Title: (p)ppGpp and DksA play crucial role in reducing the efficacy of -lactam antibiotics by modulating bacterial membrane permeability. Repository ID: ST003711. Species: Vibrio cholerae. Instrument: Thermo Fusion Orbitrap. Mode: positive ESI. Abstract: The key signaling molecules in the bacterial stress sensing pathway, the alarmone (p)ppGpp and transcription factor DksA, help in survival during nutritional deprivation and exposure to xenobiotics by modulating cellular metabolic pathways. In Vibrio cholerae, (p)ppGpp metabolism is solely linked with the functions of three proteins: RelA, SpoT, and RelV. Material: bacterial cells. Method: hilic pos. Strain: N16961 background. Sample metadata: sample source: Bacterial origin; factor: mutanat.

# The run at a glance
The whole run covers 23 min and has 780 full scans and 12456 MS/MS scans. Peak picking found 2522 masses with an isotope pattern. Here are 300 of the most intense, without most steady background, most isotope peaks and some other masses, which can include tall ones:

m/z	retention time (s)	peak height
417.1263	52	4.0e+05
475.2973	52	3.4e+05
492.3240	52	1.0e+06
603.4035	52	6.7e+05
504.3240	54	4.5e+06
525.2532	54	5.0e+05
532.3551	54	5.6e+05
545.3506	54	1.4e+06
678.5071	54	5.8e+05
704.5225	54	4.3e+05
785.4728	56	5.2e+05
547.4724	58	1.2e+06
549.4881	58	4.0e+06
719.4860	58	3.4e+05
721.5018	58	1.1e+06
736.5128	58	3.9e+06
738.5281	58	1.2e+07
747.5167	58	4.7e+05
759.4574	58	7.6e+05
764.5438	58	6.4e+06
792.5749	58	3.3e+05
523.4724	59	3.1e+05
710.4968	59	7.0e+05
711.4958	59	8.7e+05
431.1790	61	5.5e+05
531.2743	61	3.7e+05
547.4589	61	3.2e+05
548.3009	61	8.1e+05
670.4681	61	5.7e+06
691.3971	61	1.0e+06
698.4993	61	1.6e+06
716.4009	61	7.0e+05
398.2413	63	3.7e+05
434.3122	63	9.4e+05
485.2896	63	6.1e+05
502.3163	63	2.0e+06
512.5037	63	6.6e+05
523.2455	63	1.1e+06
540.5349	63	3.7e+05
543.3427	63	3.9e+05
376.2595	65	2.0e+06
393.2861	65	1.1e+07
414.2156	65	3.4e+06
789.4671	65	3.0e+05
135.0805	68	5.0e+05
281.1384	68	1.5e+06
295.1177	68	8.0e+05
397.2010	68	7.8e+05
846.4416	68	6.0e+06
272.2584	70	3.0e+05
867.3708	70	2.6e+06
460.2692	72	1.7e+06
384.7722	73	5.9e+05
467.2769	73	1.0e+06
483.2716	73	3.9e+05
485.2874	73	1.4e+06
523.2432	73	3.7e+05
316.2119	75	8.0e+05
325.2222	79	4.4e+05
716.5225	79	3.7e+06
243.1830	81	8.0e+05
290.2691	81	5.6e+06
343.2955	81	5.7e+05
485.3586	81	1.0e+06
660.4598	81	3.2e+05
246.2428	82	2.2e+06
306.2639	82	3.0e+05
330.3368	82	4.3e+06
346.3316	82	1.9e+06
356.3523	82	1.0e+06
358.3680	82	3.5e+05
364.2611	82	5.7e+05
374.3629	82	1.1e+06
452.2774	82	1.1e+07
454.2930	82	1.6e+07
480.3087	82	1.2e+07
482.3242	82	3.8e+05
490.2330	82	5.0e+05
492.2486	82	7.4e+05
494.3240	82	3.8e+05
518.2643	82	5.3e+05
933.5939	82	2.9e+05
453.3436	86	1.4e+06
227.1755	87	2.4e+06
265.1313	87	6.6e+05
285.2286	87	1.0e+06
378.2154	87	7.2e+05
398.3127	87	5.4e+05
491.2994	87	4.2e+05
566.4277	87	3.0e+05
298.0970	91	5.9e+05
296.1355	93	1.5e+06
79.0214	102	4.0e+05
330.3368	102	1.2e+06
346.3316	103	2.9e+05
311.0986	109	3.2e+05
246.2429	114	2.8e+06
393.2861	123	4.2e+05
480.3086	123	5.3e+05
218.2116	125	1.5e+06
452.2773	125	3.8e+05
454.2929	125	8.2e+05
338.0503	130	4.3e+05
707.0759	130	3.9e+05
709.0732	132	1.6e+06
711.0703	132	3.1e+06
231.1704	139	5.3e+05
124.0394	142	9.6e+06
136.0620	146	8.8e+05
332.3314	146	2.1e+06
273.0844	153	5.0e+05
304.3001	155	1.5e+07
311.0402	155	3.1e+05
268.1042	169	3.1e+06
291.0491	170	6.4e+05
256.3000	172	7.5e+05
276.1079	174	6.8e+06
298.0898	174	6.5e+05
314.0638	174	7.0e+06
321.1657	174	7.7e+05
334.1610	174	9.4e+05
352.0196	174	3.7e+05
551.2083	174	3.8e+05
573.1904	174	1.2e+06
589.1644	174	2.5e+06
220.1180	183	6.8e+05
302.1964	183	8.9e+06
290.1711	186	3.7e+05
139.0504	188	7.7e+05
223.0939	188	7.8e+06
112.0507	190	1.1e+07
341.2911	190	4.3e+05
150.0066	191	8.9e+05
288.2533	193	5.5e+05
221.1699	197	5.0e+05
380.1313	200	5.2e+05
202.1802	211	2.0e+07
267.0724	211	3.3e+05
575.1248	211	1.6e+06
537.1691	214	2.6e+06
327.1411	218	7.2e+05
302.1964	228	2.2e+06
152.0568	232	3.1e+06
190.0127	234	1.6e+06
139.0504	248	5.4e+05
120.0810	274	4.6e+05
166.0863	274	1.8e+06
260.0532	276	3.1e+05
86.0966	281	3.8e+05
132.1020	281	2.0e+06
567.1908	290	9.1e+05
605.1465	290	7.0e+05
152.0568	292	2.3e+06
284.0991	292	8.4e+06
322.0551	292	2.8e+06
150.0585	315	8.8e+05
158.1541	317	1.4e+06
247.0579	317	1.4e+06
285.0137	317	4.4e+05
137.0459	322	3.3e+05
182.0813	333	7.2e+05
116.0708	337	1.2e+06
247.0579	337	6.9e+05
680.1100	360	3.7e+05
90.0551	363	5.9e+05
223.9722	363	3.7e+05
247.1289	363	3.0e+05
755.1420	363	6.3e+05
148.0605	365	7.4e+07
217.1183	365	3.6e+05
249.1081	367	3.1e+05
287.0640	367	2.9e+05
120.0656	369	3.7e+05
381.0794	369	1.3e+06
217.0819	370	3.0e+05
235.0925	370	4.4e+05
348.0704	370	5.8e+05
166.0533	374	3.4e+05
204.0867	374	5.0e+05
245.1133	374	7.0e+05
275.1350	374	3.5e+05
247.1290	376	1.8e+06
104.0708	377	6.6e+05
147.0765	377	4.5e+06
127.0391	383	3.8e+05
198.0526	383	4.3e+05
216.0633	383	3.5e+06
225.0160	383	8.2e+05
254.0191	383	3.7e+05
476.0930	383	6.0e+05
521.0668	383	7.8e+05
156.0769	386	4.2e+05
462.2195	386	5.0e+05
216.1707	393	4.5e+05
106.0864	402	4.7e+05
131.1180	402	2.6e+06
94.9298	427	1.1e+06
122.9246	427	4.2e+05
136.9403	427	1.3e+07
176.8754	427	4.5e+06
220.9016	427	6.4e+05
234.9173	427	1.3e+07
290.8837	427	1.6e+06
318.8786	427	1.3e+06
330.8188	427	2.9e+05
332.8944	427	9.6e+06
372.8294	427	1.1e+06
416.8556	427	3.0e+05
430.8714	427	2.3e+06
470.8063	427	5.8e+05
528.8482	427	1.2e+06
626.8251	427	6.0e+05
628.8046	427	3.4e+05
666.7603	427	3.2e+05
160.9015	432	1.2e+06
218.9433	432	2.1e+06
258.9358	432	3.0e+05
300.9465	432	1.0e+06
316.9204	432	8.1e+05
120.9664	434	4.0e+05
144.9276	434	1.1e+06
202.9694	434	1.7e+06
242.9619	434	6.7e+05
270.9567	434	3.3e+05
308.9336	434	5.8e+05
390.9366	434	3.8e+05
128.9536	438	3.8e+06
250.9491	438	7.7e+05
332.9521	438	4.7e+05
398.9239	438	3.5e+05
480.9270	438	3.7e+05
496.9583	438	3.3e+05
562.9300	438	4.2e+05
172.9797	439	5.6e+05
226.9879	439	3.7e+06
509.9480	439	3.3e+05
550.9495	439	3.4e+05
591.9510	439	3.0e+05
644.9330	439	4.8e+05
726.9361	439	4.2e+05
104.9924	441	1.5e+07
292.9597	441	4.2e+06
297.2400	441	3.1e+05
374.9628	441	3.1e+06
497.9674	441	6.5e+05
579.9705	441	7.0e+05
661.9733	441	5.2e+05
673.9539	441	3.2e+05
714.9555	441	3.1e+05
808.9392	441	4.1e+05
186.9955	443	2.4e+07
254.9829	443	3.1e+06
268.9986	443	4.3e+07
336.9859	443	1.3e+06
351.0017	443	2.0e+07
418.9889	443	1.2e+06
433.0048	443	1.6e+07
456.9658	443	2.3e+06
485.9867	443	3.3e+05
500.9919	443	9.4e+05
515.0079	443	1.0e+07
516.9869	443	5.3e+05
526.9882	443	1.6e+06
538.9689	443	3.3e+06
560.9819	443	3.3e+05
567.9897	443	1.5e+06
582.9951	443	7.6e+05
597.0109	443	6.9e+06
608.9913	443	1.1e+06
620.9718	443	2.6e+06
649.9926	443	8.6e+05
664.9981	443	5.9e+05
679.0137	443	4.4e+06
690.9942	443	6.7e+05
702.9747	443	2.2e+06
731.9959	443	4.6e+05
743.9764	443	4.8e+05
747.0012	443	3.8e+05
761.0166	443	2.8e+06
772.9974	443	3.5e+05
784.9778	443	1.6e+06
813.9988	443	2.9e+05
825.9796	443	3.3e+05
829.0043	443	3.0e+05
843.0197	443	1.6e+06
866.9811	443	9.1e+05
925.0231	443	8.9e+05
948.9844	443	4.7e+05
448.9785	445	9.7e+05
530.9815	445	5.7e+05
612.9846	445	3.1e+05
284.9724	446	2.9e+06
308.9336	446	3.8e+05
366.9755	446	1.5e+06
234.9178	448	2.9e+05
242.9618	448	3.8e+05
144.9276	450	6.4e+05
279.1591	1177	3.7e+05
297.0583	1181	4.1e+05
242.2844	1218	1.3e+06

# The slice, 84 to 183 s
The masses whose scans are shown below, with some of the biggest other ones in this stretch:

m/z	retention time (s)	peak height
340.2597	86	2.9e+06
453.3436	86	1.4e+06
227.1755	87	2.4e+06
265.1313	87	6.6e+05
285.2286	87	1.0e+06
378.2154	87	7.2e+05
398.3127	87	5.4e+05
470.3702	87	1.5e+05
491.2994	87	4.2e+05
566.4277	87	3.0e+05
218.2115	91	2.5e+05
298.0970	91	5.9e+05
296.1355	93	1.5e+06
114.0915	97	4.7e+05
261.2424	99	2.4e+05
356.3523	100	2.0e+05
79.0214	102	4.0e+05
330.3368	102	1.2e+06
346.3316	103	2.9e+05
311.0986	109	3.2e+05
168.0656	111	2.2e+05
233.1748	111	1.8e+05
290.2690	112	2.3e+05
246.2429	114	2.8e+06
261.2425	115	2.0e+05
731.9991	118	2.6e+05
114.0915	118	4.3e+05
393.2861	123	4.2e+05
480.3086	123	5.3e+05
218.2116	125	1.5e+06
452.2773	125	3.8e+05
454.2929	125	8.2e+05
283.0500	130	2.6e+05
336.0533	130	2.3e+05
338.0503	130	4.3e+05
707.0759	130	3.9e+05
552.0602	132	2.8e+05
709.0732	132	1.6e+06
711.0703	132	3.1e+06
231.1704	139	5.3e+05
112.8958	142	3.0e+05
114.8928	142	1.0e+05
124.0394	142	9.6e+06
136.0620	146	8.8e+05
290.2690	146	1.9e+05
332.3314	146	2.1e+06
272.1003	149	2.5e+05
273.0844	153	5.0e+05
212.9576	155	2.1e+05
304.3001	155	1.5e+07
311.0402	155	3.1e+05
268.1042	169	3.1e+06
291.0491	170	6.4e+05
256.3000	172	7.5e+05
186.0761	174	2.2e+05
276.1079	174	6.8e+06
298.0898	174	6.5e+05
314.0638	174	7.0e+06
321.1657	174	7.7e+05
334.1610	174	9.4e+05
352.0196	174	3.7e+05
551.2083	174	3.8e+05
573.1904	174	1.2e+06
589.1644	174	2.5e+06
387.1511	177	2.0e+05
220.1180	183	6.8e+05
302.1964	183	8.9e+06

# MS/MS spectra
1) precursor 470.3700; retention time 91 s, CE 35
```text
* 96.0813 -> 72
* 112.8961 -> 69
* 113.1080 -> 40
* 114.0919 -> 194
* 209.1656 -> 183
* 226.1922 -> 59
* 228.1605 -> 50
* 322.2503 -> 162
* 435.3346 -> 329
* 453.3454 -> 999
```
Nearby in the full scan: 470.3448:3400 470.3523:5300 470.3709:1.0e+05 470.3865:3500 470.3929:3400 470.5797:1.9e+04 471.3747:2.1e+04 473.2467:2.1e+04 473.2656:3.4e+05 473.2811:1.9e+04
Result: [M+NH4]+ of C24H44N4O4; best candidate, uncertain: O=C1CCCCCNC(=O)CCCCCNC(=O)CCCCCNC(=O)CCCCCN1. Confidence 0.63. Likely class: Lactams.
Candidates for C24H44N4O4 [M+NH4]+, with the chance of each:
- O=C1CCCCCNC(=O)CCCCCNC(=O)CCCCCNC(=O)CCCCCN1 (0.63)
- other (0.37)
Peaks:
- 96.0813: C6H10N+
- 113.1080: C6H13N2+
- 114.0919: C6H12NO+
- 209.1656: C12H21N2O+
- 226.1922: C12H24N3O+
- 228.1605: C12H22NO3+
- 322.2503: C18H32N3O2+
- 435.3346: C24H43N4O3+ (H2O + NH3 lost)
- 453.3454: C24H45N4O4+ (NH3 lost)

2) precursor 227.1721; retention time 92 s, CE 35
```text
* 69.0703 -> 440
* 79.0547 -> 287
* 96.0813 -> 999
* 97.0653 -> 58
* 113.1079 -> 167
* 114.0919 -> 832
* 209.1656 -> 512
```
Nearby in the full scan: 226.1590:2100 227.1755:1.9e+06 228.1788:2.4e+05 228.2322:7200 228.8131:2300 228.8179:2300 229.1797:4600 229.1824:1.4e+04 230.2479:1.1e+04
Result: The ion at 114.0919 would be the monomer if this is a proton-bound dimer. Formula: undetermined. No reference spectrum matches.

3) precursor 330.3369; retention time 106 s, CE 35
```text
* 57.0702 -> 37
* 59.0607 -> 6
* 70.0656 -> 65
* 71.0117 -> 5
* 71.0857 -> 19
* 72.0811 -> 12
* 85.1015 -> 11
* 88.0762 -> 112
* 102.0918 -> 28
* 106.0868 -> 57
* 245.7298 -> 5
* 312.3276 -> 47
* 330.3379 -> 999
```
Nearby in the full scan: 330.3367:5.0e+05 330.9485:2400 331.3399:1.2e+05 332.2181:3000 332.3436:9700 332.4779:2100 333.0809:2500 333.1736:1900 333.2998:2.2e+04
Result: Composition C20H44NO2+; not identified further. Confidence 1.00.
Peaks:
- 57.0702: C4H9+
- 71.0857: C5H11+
- 85.1015: C6H13+
- 312.3276: C20H42NO+ (H2O lost)
- 330.3379: C20H44NO2+ (precursor)

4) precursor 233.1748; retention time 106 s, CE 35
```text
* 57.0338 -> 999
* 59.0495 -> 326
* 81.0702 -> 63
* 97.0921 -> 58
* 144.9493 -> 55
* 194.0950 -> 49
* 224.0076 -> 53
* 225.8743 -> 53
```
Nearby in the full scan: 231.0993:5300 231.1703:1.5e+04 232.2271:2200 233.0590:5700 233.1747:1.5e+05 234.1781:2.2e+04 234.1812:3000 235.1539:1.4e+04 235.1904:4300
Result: Composition C12H25O4+; not identified further. Confidence 0.98.
Candidates, with the chance of each:
- C=CCOCC(C)OCC(C)OCC(C)O as [M+H]+ (0.05)
- Tetrapropylene glycol, CC(O)COC(C)COC(C)COC(C)CO as [M+H-H2O]+ (0.05)
- other (0.90)
Peaks:
- 57.0338: C3H5O+
- 59.0495: C3H7O+
- 81.0702: C6H9+

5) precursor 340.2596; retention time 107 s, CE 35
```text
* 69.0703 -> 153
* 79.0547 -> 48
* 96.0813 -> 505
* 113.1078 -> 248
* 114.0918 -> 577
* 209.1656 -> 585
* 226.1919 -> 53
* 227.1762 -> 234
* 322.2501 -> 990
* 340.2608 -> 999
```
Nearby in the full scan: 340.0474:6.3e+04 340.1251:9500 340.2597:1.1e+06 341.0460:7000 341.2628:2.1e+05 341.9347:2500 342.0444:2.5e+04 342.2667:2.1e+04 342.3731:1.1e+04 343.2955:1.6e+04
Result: Composition C18H34N3O3+; not identified further. Confidence 0.99. Likely class: Lactams.
Peaks:
- 69.0703: C5H9+
- 79.0547: C6H7+
- 96.0813: C6H10N+
- 113.1078: C6H13N2+
- 114.0918: C6H12NO+
- 209.1656: C12H21N2O+
- 226.1919: C12H24N3O+
- 227.1762: C12H23N2O2+
- 322.2501: C18H32N3O2+ (H2O lost)
- 340.2608: C18H34N3O3+ (precursor)

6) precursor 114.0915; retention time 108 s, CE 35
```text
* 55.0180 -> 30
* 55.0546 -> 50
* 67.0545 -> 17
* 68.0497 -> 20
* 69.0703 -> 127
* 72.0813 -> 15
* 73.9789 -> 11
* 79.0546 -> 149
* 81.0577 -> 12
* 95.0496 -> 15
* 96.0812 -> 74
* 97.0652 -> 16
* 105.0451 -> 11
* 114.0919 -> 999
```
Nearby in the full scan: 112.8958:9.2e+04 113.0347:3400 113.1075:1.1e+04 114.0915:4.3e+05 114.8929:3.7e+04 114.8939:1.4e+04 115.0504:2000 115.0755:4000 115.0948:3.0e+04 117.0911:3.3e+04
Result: Composition C6H12NO+; not identified further. Confidence 1.00.
Peaks:
- 55.0180: C3H3O+ (C3H9N lost)
- 55.0546: C4H7+ (C2H5NO lost)
- 67.0545: C5H7+ (CH5NO lost)
- 68.0497: C4H6N+ (C2H6O lost)
- 69.0703: C5H9+ (CH3NO lost)
- 72.0813: C4H10N+ (C2H2O lost)
- 79.0546: C6H7+ (H2O + NH3 lost)
- 96.0812: C6H10N+ (H2O lost)
- 97.0652: C6H9O+ (NH3 lost)
- 114.0919: C6H12NO+ (precursor)

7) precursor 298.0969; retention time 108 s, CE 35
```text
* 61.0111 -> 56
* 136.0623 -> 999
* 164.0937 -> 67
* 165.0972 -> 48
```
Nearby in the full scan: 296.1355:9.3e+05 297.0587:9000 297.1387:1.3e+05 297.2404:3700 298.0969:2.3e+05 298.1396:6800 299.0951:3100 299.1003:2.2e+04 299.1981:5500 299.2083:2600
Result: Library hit: 5'-methylthioadenosine; C11H15N5O3S; [M+H]+; CSCC1OC(n2cnc3c(N)ncnc32)C(O)C1O. (Nucleosides, nucleotides, and analogues > 5-deoxyribonucleosides).
Peaks:
- 61.0111: C2H5S+
- 136.0623: C5H6N5+ protonated adenine

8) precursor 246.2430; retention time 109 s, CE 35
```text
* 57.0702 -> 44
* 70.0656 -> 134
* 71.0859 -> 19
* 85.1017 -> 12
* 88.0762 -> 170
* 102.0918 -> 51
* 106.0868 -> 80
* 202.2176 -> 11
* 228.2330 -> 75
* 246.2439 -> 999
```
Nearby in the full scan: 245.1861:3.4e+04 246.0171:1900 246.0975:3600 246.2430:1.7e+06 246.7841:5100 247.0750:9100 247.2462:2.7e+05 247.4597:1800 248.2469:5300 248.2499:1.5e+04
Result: Composition C14H32NO2+; not identified further. Confidence 1.00.
Peaks:
- 57.0702: C4H9+
- 71.0859: C5H11+
- 85.1017: C6H13+
- 202.2176: C12H28NO+ (C2H4O lost)
- 228.2330: C14H30NO+ (H2O lost)
- 246.2439: C14H32NO2+ (precursor)

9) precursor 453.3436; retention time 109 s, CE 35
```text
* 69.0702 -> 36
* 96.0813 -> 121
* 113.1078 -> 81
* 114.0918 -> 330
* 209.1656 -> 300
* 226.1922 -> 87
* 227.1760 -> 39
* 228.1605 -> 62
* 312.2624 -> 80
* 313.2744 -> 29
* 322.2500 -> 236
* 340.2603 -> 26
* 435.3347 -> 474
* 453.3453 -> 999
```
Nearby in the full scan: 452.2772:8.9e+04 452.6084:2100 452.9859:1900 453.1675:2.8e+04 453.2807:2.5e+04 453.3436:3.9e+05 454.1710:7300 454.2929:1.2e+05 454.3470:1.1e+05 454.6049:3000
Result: This mass peaks at the same time as that of scan 1, and together they fit one molecule, C24H44N4O4, as [M+NH4]+ there and [M+H]+ here. The ion is then C24H45N4O4+.
Peaks:
- 69.0702: C5H9+
- 96.0813: C6H10N+
- 113.1078: C6H13N2+
- 114.0918: C6H12NO+
- 209.1656: C12H21N2O+
- 226.1922: C12H24N3O+
- 227.1760: C12H23N2O2+
- 228.1605: C12H22NO3+
- 313.2744: C19H37O3+
- 322.2500: C18H32N3O2+
- 340.2603: C18H34N3O3+
- 435.3347: C24H43N4O3+ (H2O lost)
- 453.3453: C24H45N4O4+ (precursor)

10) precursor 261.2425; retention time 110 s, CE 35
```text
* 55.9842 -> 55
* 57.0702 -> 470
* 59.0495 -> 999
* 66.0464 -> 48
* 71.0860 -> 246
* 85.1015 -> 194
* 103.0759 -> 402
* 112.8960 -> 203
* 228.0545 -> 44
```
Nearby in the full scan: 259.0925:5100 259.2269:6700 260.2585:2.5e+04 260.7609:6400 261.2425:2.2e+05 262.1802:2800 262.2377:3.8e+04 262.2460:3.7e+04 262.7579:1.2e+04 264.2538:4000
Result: C15H33O3+; most likely C15H32O3 as [M+H]+. No structure assigned. Confidence 0.97. Likely class: Organooxygen compounds.
Candidates for C15H32O3 [M+H]+, with the chance of each:
- 1-[2-(2-methoxyethoxy)ethoxy]decane, CCCCCCCCCCOCCOCCOC (0.45)
- other (0.55)
Peaks:
- 57.0702: C4H9+
- 59.0495: C3H7O+
- 71.0860: C5H11+
- 85.1015: C6H13+
- 103.0759: C5H11O2+

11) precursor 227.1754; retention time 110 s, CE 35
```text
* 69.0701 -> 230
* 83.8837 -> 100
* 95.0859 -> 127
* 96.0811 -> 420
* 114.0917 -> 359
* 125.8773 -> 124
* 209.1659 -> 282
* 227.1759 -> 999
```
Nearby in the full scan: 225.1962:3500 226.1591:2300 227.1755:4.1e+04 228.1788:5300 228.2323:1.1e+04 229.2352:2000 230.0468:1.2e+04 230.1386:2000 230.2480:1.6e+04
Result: Appears at about the same time as scan 5, whose fragments include this mass, so it may be a piece broken off in the ion source. From this scan alone: Composition C12H23N2O2+; not identified further. Confidence 0.99.
Peaks:
- 69.0701: C5H9+
- 95.0859: C7H11+
- 96.0811: C6H10N+
- 114.0917: C6H12NO+
- 209.1659: C12H21N2O+ (H2O lost)
- 227.1759: C12H23N2O2+ (precursor)

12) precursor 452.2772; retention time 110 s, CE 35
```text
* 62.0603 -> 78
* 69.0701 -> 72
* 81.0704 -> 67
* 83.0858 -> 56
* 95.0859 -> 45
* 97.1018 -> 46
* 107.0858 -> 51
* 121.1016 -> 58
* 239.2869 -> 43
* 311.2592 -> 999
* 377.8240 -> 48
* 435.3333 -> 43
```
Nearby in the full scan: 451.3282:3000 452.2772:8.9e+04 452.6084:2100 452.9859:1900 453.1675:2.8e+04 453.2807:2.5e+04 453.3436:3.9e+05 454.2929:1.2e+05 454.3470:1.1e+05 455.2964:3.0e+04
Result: Lipid: LPE 16:1 (C21H42NO7P, [M+H]+). Double-bond position and branching are not determined.
Peaks:
- 62.0603: C2H8NO+
- 69.0701: C5H9+
- 81.0704: C6H9+
- 83.0858: C6H11+
- 95.0859: C7H11+
- 97.1018: C7H13+
- 107.0858: C8H11+
- 121.1016: C9H13+
- 311.2592: C19H35O3+

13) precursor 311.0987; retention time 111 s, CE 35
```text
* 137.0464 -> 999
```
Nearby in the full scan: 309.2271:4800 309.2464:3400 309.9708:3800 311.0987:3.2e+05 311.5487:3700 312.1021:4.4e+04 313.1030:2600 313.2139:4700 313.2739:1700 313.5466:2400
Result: C12H15N4O6+; most likely C12H14N4O6 as [M+H]+. No structure assigned. Confidence 1.00. Likely class: Purine nucleosides.
Candidates for C12H14N4O6 [M+H]+, with the chance of each:
- CC(=O)OCC1OC(n2cnc3c(=O)[nH]cnc32)C(O)C1O (0.28)
- other (0.72)
Peaks:
- 137.0464: C5H5N4O+

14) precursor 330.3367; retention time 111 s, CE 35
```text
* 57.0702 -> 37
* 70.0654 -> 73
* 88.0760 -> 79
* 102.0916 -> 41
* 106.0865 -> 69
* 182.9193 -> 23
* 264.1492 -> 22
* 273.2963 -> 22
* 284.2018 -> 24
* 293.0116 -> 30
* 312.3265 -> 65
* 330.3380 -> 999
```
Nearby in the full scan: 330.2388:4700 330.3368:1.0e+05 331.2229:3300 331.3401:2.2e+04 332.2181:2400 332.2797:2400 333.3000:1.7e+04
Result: Composition C20H44NO2+; not identified further. Confidence 1.00.
Peaks:
- 57.0702: C4H9+
- 312.3265: C20H42NO+ (H2O lost)
- 330.3380: C20H44NO2+ (precursor)

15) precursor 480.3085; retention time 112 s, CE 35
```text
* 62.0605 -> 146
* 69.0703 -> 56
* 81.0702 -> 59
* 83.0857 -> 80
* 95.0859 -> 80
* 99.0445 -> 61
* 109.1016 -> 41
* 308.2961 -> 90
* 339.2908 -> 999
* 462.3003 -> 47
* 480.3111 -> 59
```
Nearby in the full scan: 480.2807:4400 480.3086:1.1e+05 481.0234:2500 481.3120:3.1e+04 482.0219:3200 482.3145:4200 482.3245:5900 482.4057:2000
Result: Lipid: LPE 18:1 (C23H46NO7P, [M+H]+).
Peaks:
- 62.0605: C2H8NO+
- 69.0703: C5H9+
- 81.0702: C6H9+
- 83.0857: C6H11+
- 95.0859: C7H11+
- 99.0445: C5H7O2+
- 109.1016: C8H13+
- 308.2961: C20H38NO+
- 339.2908: C21H39O3+
- 462.3003: C23H45NO6P+ (H2O lost)
- 480.3111: C23H47NO7P+ (precursor)

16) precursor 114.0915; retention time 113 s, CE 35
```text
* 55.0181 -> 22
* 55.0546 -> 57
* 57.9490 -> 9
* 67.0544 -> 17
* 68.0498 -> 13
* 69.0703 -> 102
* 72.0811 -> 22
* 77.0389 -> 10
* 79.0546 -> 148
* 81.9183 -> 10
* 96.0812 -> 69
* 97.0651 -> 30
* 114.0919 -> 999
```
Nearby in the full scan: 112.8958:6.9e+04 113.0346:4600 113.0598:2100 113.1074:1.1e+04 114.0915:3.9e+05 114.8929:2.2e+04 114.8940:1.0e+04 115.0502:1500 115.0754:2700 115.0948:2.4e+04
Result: Composition C6H12NO+; not identified further. Confidence 1.00.
Peaks:
- 55.0181: C3H3O+ (C3H9N lost)
- 55.0546: C4H7+ (C2H5NO lost)
- 67.0544: C5H7+ (CH5NO lost)
- 68.0498: C4H6N+ (C2H6O lost)
- 69.0703: C5H9+ (CH3NO lost)
- 72.0811: C4H10N+ (C2H2O lost)
- 79.0546: C6H7+ (H2O + NH3 lost)
- 96.0812: C6H10N+ (H2O lost)
- 97.0651: C6H9O+ (NH3 lost)
- 114.0919: C6H12NO+ (precursor)

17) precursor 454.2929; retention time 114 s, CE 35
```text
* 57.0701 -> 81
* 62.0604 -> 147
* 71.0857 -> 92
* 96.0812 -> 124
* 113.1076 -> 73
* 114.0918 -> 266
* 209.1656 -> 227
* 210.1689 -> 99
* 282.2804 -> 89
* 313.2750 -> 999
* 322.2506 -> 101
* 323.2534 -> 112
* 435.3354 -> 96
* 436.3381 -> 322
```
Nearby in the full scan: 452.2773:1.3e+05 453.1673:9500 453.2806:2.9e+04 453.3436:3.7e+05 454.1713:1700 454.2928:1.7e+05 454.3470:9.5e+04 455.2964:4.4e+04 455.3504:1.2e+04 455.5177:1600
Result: Level 3: LPE 16:0 | C21H44NO7P | [M+H]+. Branching and the place of the chain on the backbone are not determined.
Peaks:
- 57.0701: C4H9+
- 62.0604: C2H8NO+
- 71.0857: C5H11+
- 96.0812: C6H10N+
- 114.0918: C6H12NO+
- 282.2804: C18H36NO+
- 313.2750: C19H37O3+
- 322.2506: C16H37NO3P+

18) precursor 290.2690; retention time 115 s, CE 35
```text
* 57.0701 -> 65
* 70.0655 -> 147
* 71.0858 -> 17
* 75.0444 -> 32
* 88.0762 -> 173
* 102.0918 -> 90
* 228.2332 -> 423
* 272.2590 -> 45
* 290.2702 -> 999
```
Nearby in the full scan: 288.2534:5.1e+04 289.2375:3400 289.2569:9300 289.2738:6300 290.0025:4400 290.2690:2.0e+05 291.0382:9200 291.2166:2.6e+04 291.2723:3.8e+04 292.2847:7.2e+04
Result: Composition C16H36NO3+; not identified further. Confidence 1.00. Likely class: Organonitrogen compounds.
Peaks:
- 57.0701: C4H9+
- 70.0655: C4H8N+
- 71.0858: C5H11+
- 75.0444: C3H7O2+
- 88.0762: C4H10NO+
- 102.0918: C5H12NO+
- 228.2332: C14H30NO+ (C2H6O2 lost)
- 272.2590: C16H34NO2+ (H2O lost)
- 290.2702: C16H36NO3+ (precursor)

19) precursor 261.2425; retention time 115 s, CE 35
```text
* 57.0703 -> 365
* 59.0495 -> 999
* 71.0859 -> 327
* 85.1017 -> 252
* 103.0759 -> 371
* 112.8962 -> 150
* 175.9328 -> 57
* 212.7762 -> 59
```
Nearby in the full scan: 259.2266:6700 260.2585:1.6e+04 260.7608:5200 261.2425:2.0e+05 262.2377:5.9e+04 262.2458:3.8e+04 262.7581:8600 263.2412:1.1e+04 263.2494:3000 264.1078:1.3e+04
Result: C15H33O3+; most likely C15H32O3 as [M+H]+. No structure assigned. Confidence 0.97. Likely class: Organooxygen compounds.
Candidates for C15H32O3 [M+H]+, with the chance of each:
- 1-[2-(2-methoxyethoxy)ethoxy]decane, CCCCCCCCCCOCCOCCOC (0.45)
- other (0.55)
Peaks:
- 57.0703: C4H9+
- 59.0495: C3H7O+
- 71.0859: C5H11+
- 85.1017: C6H13+
- 103.0759: C5H11O2+

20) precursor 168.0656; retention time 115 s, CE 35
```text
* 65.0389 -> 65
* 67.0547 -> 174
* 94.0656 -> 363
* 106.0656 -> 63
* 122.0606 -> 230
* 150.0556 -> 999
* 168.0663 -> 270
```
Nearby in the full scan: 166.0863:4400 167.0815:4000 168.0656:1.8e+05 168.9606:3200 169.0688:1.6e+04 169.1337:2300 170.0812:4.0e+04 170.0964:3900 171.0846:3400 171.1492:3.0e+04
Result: C8H10NO3+; most likely C8H9NO3 as [M+H]+. No structure assigned. Confidence 0.99. Likely class: Pyridines and derivatives.
Candidates for C8H9NO3 [M+H]+, with the chance of each:
- Pyridoxal, Cc1ncc(CO)c(C=O)c1O (0.15)
- other (0.85)
Peaks:
- 65.0389: C5H5+
- 67.0547: C5H7+
- 94.0656: C6H8N+ (C2H2O3 lost)
- 106.0656: C7H8N+ (CH2O3 lost)
- 122.0606: C7H8NO+ (CH2O2 lost)
- 150.0556: C8H8NO2+ (H2O lost)
- 168.0663: C8H10NO3+ (precursor)

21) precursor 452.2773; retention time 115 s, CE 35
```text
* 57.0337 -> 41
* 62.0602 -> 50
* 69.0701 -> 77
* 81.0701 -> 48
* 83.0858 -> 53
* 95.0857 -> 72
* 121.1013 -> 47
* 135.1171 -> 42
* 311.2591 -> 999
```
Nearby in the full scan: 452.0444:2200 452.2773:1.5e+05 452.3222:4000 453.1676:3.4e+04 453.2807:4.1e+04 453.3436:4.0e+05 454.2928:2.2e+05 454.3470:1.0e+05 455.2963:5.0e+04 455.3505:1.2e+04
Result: Fragments are those of a lysophosphatidylethanolamine. Mass fits LPE 16:1, C21H42NO7P, as [M+H]+. The chain is known only by its carbons and double bonds.
Peaks:
- 57.0337: C3H5O+
- 62.0602: C2H8NO+
- 69.0701: C5H9+
- 81.0701: C6H9+
- 83.0858: C6H11+
- 95.0857: C7H11+
- 121.1013: C9H13+
- 135.1171: C10H15+
- 311.2591: C19H35O3+

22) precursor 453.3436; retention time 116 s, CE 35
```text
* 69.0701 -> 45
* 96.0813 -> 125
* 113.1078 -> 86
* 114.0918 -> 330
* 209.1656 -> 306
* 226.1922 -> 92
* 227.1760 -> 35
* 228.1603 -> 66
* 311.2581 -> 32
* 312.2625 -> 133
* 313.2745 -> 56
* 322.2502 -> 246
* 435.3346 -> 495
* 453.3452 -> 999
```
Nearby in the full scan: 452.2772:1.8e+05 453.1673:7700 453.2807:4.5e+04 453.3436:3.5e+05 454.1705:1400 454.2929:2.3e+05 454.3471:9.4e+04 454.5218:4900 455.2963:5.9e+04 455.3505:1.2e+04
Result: This mass peaks at the same time as that of scan 1, and together they fit one molecule, C24H44N4O4, as [M+NH4]+ there and [M+H]+ here. So this ion is probably C24H45N4O4+.
Peaks:
- 69.0701: C5H9+
- 96.0813: C6H10N+
- 113.1078: C6H13N2+
- 114.0918: C6H12NO+
- 209.1656: C12H21N2O+
- 226.1922: C12H24N3O+
- 227.1760: C12H23N2O2+
- 228.1603: C12H22NO3+
- 313.2745: C19H37O3+
- 322.2502: C18H32N3O2+
- 435.3346: C24H43N4O3+ (H2O lost)
- 453.3452: C24H45N4O4+ (precursor)

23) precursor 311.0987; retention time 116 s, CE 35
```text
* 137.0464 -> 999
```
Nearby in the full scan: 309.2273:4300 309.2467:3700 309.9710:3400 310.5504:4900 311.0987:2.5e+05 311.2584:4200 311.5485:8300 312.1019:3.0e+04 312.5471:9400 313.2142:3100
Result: C12H15N4O6+; most likely C12H14N4O6 as [M+H]+. No structure assigned. Confidence 1.00. Likely class: Purine nucleosides.
Candidates for C12H14N4O6 [M+H]+, with the chance of each:
- CC(=O)OCC1OC(n2cnc3c(=O)[nH]cnc32)C(O)C1O (0.28)
- other (0.72)
Peaks:
- 137.0464: C5H5N4O+

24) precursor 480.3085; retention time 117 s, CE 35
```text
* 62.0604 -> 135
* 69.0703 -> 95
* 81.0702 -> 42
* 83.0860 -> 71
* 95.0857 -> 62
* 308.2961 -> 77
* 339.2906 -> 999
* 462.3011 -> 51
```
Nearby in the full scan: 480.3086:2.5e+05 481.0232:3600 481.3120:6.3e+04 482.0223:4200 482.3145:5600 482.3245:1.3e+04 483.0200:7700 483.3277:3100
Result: Level 3: LPE 18:1 | C23H46NO7P | [M+H]+. Double-bond position and branching are not determined.
Peaks:
- 62.0604: C2H8NO+
- 69.0703: C5H9+
- 81.0702: C6H9+
- 83.0860: C6H11+
- 95.0857: C7H11+
- 308.2961: C20H38NO+
- 339.2906: C21H39O3+
- 462.3011: C23H45NO6P+ (H2O lost)

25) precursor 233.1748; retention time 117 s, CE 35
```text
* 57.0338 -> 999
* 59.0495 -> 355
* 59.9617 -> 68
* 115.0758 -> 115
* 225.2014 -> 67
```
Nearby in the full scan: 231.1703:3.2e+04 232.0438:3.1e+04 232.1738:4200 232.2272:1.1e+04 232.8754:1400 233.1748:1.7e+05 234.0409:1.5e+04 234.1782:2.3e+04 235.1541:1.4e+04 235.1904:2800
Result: C12H25O4+; most likely C12H24O4 as [M+H]+. No structure assigned. Confidence 0.92.
Peaks:
- 57.0338: C3H5O+
- 59.0495: C3H7O+
- 115.0758: C6H11O2+

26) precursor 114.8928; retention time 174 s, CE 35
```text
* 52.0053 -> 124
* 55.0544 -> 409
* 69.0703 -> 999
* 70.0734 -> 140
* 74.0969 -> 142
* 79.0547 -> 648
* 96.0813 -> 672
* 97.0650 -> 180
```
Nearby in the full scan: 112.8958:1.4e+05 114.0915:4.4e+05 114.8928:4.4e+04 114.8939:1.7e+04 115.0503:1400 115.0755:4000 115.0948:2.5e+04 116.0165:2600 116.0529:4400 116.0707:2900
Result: Formula: undetermined. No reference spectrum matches. The spectrum may be mixed.

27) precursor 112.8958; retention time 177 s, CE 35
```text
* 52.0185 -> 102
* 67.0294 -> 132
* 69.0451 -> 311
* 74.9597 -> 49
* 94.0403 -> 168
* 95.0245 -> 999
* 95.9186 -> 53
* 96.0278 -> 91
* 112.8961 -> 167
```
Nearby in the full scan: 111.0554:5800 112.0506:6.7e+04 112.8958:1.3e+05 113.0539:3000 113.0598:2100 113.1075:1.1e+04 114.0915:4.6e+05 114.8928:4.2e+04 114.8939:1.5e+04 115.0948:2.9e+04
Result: Formula: undetermined. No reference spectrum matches.

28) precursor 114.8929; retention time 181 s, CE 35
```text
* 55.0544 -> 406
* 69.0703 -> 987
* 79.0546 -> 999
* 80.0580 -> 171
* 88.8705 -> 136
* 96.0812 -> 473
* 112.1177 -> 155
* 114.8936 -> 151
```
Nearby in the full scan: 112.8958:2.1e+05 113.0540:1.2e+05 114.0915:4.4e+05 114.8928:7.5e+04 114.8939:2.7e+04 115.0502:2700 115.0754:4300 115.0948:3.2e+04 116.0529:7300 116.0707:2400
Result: Formula: undetermined. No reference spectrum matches.

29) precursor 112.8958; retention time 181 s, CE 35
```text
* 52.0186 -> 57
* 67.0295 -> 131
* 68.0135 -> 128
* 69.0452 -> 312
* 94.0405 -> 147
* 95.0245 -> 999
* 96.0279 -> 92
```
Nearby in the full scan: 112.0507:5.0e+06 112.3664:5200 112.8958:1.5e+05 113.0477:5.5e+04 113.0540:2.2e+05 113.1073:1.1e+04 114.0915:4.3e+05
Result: Formula: undetermined. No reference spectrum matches. The spectrum may be mixed.

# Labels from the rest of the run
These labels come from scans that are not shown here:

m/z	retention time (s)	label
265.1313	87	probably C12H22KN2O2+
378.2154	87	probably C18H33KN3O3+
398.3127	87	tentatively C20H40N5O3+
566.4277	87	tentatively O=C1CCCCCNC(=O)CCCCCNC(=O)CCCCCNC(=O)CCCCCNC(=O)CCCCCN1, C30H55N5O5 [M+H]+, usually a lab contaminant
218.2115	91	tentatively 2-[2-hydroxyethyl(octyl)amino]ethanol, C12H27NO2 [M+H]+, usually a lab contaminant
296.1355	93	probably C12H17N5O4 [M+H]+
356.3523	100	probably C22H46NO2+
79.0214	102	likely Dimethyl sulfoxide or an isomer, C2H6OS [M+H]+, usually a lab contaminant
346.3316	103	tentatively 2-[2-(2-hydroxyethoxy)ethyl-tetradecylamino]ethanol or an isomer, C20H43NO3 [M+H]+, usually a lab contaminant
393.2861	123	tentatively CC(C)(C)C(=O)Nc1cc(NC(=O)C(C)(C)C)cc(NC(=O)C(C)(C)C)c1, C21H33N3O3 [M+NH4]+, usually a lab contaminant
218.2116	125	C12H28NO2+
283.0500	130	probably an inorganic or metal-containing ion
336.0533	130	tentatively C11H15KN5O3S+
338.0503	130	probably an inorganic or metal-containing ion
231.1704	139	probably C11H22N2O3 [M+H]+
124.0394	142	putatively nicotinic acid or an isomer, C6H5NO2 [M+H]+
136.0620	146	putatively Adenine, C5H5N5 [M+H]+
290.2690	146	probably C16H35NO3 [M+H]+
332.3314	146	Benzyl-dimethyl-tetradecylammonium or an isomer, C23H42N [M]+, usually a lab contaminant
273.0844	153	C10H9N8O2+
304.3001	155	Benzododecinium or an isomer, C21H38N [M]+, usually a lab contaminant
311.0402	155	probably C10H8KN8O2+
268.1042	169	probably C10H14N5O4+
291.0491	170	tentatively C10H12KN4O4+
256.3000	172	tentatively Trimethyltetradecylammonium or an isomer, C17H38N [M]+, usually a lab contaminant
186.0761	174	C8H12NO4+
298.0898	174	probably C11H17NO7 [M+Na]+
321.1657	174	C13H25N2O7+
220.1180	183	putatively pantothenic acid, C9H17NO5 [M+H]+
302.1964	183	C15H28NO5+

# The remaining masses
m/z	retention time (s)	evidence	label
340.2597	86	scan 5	C18H34N3O3+
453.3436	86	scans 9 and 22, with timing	probably [M+H]+ of the molecule that gives 470.3702 (tentatively O=C1CCCCCNC(=O)CCCCCNC(=O)CCCCCNC(=O)CCCCCN1), usually a lab contaminant
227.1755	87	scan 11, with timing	C12H23N2O2+, probably an in-source fragment of the molecule that gives 340.2597 (C18H34N3O3+)
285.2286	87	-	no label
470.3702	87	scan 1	tentatively O=C1CCCCCNC(=O)CCCCCNC(=O)CCCCCNC(=O)CCCCCN1, C24H44N4O4 [M+NH4]+, usually a lab contaminant
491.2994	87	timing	probably [M+K]+ of the molecule that gives 470.3702 (tentatively O=C1CCCCCNC(=O)CCCCCNC(=O)CCCCCNC(=O)CCCCCN1), usually a lab contaminant
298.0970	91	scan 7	putatively 5'-methylthioadenosine, C11H15N5O3S [M+H]+
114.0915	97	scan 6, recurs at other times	C6H12NO+ (perhaps background, or a peak's tail)
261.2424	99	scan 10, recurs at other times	probably C15H32O3 [M+H]+ (perhaps background, or a peak's tail)
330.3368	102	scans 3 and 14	C20H44NO2+
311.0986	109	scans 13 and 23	probably C12H14N4O6 [M+H]+
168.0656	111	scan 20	probably C8H9NO3 [M+H]+
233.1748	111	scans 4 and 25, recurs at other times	probably C12H24O4 [M+H]+ (perhaps background, or a peak's tail)
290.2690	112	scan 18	C16H36NO3+
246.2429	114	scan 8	C14H32NO2+
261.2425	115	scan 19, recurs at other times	probably C15H32O3 [M+H]+ (perhaps background, or a peak's tail)
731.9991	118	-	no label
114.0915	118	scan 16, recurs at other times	C6H12NO+ (perhaps background, or a peak's tail)
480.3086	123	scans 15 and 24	LPE 18:1, C23H46NO7P [M+H]+
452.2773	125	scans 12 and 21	LPE 16:1, C21H42NO7P [M+H]+
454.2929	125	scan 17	LPE 16:0, C21H44NO7P [M+H]+
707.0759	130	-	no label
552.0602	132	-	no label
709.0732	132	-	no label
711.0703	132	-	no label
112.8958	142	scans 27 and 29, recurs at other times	no label (perhaps background, or a peak's tail)
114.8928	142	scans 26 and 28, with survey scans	probably an isotope peak of 112.8958
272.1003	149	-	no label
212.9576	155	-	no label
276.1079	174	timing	probably [M+H]+ of the molecule that gives 298.0898 (C11H17NO7)
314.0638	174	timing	probably [M+K]+ of the molecule that gives 298.0898 (C11H17NO7)
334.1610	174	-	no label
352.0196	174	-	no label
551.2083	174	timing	probably [2M+H]+ of the molecule that gives 298.0898 (C11H17NO7)
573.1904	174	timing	probably [2M+Na]+ of the molecule that gives 298.0898 (C11H17NO7)
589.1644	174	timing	probably [2M+K]+ of the molecule that gives 298.0898 (C11H17NO7)
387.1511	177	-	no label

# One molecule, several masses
- At 87 s, 3 masses probably come from one molecule, tentatively O=C1CCCCCNC(=O)CCCCCNC(=O)CCCCCNC(=O)CCCCCN1 (C24H44N4O4), usually a lab contaminant: 470.3702 [M+NH4]+, 453.3436 [M+H]+ and 491.2994 [M+K]+.
- At 174 s, 6 masses probably come from one molecule, C11H17NO7: 298.0898 [M+Na]+, 276.1079 [M+H]+, 314.0638 [M+K]+, 551.2083 [2M+H]+, 573.1904 [2M+Na]+ and 589.1644 [2M+K]+.